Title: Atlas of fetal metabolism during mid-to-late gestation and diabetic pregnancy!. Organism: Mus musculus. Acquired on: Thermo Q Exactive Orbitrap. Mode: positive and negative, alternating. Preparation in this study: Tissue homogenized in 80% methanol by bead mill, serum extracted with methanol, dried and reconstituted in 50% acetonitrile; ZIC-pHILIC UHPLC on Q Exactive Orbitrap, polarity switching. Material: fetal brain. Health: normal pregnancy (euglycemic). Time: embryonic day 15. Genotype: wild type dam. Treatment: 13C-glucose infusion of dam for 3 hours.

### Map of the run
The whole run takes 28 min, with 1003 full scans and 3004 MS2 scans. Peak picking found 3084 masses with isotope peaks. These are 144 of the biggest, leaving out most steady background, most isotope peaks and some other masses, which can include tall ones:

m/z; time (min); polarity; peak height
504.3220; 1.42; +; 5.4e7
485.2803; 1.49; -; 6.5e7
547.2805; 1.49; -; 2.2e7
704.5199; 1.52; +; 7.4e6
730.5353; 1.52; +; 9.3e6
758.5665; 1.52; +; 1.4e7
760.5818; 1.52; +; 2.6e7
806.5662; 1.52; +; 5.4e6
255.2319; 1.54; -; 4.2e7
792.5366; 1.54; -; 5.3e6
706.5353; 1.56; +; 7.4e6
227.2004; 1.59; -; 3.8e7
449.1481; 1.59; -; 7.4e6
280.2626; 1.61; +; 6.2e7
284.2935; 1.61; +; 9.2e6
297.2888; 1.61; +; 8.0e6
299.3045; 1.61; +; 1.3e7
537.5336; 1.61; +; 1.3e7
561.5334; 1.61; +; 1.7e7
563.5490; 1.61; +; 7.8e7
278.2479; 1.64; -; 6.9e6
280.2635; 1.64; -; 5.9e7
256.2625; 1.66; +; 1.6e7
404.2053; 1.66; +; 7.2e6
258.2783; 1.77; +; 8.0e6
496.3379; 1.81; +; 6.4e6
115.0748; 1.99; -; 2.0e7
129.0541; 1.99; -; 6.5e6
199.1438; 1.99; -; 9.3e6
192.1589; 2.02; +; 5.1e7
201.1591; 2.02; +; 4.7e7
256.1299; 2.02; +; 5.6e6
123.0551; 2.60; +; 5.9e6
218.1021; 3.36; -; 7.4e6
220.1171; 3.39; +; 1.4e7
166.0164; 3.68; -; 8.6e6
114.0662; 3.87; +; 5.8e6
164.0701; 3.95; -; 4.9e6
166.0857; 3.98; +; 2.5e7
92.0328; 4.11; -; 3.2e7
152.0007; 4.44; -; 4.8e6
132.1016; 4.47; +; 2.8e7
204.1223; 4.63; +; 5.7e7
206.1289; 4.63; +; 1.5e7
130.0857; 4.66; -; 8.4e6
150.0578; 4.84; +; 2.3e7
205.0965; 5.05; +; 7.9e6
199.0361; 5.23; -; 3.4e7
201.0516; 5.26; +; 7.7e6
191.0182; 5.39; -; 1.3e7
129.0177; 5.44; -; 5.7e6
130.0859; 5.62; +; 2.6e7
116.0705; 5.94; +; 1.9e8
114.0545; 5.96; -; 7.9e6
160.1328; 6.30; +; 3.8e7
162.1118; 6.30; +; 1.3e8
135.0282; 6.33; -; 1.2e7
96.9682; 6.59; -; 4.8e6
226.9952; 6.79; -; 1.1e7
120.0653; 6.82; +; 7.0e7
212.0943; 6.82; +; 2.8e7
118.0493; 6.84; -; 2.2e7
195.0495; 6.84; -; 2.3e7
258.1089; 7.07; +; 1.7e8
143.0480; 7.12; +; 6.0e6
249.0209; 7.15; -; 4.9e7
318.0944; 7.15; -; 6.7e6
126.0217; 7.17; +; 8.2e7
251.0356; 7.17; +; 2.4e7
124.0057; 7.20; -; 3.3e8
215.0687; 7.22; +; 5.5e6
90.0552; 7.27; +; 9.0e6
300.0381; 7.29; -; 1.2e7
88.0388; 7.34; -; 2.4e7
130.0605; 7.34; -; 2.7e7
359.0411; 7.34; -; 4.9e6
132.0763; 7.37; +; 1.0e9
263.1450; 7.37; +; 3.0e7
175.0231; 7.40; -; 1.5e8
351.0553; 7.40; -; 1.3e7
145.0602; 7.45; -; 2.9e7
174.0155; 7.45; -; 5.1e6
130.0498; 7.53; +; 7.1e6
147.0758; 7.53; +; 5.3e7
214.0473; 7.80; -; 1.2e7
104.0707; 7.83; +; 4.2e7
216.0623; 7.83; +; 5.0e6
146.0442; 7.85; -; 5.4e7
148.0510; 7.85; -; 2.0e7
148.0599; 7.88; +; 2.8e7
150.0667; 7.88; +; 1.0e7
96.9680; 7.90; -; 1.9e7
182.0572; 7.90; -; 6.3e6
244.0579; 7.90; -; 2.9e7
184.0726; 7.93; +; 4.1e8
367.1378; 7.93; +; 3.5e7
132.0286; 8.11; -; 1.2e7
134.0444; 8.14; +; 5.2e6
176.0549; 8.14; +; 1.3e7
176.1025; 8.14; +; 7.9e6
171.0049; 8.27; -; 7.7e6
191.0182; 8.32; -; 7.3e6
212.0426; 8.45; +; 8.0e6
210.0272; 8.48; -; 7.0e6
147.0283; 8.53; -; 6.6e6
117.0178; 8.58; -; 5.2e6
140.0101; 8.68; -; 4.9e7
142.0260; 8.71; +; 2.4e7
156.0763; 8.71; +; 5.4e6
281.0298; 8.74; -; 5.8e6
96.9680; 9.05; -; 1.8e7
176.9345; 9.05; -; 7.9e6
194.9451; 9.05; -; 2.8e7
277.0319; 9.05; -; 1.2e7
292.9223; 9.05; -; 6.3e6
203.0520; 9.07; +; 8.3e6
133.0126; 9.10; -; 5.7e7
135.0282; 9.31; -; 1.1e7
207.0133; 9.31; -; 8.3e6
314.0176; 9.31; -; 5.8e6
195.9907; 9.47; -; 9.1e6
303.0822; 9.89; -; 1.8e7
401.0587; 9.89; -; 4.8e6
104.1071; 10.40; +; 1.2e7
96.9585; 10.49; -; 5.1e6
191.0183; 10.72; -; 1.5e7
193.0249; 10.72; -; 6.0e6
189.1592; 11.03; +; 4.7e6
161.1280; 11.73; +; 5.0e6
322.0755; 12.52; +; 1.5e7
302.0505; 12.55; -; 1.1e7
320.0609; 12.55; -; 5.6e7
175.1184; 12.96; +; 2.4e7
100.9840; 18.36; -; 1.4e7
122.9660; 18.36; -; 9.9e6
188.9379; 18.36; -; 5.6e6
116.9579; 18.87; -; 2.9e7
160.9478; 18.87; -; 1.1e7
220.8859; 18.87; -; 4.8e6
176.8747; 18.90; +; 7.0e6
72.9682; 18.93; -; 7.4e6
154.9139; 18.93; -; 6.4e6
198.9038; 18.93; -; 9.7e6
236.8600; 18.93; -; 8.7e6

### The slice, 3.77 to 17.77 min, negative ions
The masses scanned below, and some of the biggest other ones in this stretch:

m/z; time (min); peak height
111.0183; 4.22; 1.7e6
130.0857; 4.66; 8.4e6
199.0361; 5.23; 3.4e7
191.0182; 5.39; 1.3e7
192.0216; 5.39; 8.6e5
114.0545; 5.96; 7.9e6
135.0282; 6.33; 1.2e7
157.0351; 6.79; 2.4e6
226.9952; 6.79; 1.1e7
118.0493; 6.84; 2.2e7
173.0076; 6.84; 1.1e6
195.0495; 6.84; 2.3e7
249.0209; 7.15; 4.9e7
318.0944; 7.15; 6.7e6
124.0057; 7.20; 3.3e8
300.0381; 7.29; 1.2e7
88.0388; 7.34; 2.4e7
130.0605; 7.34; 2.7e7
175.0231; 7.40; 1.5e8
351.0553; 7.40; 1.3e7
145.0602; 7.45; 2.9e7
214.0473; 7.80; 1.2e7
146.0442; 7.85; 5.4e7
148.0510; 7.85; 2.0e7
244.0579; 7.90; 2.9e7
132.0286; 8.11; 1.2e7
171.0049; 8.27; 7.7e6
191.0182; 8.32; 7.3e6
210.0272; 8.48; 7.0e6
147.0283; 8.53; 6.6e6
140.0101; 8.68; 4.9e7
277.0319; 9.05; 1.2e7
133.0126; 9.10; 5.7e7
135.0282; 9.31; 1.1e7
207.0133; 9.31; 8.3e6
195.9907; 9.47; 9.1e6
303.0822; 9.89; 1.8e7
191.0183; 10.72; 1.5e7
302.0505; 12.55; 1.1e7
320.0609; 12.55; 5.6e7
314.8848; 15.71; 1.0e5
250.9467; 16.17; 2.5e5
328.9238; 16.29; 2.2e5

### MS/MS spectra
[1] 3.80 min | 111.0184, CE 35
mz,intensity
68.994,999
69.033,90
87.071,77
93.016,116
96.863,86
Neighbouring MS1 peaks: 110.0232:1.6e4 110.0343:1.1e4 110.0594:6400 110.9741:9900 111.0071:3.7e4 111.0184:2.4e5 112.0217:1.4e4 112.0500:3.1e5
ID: Reads as inorganic or metal-containing ion. A better scan would help confirm this. Confidence 0.78.

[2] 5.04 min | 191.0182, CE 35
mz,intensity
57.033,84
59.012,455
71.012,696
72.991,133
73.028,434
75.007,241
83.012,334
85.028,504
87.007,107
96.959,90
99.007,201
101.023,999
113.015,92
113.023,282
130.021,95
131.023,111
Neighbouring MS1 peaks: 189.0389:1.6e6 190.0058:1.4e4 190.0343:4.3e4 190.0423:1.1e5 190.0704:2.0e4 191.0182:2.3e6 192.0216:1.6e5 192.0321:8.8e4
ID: Composition C6H7O7-; not identified further. A better scan would help confirm this. Much of the strong signal is not assigned to this ion.

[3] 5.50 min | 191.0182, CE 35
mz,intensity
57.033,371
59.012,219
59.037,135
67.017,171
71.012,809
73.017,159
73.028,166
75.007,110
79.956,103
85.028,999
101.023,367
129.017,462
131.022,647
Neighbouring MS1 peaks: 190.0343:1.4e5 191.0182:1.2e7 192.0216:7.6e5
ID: Ion formula probably C6H7O7-. A better scan would help confirm this. Much of the strong signal is not assigned to this ion.

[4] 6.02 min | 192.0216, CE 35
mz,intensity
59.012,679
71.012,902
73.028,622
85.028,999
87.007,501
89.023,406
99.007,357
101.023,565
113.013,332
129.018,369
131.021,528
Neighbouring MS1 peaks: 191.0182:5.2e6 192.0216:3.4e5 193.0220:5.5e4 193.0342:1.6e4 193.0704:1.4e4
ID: Ion formula probably C6H7O7-. The selected precursor is its M+1 isotope peak.

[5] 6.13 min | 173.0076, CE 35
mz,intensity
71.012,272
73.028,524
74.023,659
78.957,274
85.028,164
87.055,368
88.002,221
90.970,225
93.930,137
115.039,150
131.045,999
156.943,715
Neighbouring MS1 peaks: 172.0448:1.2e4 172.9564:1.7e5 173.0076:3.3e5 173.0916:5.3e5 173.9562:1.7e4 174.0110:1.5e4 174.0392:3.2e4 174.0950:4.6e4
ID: Composition C6H5O6-; not identified further. A better scan would help confirm this. Much of the strong signal is not assigned to this ion. The spectrum may be mixed.

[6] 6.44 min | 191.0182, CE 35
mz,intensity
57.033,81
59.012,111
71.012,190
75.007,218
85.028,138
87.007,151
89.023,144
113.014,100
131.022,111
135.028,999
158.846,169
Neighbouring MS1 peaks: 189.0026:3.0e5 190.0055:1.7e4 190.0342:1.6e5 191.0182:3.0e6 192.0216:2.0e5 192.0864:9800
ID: Ion formula probably C6H7O7-. A better scan would help confirm this. Much of the strong signal is not assigned to this ion.

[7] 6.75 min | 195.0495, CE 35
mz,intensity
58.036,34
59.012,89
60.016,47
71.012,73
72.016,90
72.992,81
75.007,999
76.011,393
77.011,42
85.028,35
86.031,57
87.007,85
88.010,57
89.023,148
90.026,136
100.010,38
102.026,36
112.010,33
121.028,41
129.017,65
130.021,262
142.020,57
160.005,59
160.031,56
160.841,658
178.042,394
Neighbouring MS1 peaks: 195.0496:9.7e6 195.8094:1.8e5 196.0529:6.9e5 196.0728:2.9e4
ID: Composition C6H11O7-; not identified further. A better scan would help confirm this. Much of the strong signal is not assigned to this ion.

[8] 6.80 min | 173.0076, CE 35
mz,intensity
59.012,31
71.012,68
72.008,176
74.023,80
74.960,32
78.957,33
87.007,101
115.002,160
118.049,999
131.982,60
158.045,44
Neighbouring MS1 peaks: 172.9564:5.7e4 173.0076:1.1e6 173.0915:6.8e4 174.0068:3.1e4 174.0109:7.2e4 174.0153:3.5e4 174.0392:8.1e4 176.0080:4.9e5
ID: Composition C6H5O6-; not identified further. A better scan would help confirm this. Much of the strong signal is not assigned to this ion.

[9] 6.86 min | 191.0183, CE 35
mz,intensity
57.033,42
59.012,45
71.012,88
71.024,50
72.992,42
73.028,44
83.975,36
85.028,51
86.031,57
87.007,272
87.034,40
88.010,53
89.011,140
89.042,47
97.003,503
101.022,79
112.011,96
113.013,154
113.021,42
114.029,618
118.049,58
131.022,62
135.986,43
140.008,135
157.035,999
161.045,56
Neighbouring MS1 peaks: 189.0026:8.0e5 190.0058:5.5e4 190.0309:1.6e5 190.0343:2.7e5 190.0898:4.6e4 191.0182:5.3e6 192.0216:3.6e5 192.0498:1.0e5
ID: Composition C6H7O7-; not identified further. A better scan would help confirm this. Much of the strong signal is not assigned to this ion.

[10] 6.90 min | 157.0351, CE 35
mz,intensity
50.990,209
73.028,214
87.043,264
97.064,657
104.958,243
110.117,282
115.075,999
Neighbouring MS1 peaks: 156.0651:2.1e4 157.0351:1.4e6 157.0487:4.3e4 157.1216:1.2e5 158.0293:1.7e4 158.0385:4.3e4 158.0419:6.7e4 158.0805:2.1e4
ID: Ion formula probably C4H5N4O3-. A better scan would help confirm this. Much of the strong signal is not assigned to this ion.

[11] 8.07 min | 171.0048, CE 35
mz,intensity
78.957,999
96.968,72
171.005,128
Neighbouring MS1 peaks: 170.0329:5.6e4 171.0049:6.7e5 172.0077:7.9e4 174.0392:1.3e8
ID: Ion C3H8O6P-, likely [M-H]- of C3H9O6P; structure open. Much of the strong signal is not assigned to this ion.

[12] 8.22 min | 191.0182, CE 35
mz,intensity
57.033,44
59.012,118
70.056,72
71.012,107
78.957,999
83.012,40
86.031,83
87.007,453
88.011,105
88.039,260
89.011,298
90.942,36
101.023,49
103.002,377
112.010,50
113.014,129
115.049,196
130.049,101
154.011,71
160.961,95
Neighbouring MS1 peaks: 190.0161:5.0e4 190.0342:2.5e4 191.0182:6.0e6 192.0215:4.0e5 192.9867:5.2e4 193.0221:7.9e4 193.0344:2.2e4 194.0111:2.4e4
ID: Composition C6H7O7-; not identified further. A better scan would help confirm this. Much of the strong signal is not assigned to this ion.

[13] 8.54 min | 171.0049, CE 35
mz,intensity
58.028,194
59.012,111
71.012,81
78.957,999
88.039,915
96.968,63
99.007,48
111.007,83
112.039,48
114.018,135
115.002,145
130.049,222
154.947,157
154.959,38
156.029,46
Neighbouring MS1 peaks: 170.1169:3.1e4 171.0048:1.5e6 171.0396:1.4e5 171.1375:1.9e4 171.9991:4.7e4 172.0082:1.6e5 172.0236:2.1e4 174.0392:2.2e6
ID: Composition C3H8O6P-; not identified further. A better scan would help confirm this. Much of the strong signal is not assigned to this ion.

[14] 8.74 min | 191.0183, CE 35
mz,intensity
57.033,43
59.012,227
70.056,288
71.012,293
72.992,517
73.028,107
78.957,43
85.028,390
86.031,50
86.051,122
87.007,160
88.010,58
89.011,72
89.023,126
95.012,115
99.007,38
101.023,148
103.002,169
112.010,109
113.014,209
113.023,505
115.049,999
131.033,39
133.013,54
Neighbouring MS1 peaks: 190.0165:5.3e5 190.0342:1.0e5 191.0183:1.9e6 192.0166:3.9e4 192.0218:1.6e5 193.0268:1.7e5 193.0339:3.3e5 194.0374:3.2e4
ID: Ion formula probably C6H7O7-. Much of the strong signal is not assigned to this ion.

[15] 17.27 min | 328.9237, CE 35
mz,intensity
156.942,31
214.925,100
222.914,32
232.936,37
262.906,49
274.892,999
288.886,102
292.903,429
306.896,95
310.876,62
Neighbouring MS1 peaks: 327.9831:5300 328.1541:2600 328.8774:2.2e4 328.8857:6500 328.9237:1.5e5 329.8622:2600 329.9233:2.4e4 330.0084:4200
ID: Reads as inorganic or metal-containing ion. Confidence 0.80.

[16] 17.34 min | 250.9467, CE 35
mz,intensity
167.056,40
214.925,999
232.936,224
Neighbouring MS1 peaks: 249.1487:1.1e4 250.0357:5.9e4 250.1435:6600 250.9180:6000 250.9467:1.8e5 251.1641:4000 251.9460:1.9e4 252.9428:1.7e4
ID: Reads as inorganic or metal-containing ion. Confidence 0.80.

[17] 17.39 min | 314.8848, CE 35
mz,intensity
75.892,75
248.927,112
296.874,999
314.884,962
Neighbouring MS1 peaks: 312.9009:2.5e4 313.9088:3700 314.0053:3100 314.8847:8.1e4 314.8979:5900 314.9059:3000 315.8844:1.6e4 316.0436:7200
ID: Reads as inorganic or metal-containing ion. A better scan would help confirm this. Confidence 0.78.

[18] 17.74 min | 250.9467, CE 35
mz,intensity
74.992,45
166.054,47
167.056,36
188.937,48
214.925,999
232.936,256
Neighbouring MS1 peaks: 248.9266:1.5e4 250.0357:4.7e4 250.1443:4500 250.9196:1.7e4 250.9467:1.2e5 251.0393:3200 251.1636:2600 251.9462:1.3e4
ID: Reads as inorganic or metal-containing ion. Confidence 0.80.

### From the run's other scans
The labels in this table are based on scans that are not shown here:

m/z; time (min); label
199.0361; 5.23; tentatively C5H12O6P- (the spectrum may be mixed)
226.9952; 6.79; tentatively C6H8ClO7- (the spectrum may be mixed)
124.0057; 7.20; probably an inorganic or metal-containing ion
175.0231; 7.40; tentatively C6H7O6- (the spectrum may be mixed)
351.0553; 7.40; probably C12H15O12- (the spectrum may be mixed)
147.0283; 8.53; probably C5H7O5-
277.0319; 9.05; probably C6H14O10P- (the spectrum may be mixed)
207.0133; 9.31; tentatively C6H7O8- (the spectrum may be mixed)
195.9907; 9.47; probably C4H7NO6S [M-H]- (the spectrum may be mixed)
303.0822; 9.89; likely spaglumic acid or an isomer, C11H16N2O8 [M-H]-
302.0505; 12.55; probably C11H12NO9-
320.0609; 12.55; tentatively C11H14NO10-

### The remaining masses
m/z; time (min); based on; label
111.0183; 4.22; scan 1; probably an inorganic or metal-containing ion
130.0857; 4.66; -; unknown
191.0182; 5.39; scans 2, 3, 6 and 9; probably C6H7O7- (the spectrum may be mixed)
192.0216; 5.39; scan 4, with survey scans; probably an isotope peak of 191.0182
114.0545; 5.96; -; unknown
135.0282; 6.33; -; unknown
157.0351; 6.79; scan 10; tentatively C4H5N4O3- (the spectrum may be mixed)
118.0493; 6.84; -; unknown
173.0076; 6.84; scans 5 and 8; probably C6H5O6- (the spectrum may be mixed)
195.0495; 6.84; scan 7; probably C6H11O7- (the spectrum may be mixed)
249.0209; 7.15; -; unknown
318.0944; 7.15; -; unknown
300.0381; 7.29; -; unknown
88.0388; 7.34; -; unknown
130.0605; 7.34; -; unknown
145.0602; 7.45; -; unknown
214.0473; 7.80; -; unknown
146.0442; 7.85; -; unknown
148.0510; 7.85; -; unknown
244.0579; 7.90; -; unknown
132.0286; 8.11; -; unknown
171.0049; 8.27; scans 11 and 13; probably C3H9O6P [M-H]- (the spectrum may be mixed)
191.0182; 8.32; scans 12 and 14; probably C6H7O7- (the spectrum may be mixed)
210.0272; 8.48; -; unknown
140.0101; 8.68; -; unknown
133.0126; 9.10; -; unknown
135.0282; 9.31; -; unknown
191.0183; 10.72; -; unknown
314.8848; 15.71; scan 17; probably an inorganic or metal-containing ion
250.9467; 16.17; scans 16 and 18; probably an inorganic or metal-containing ion
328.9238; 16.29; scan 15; probably an inorganic or metal-containing ion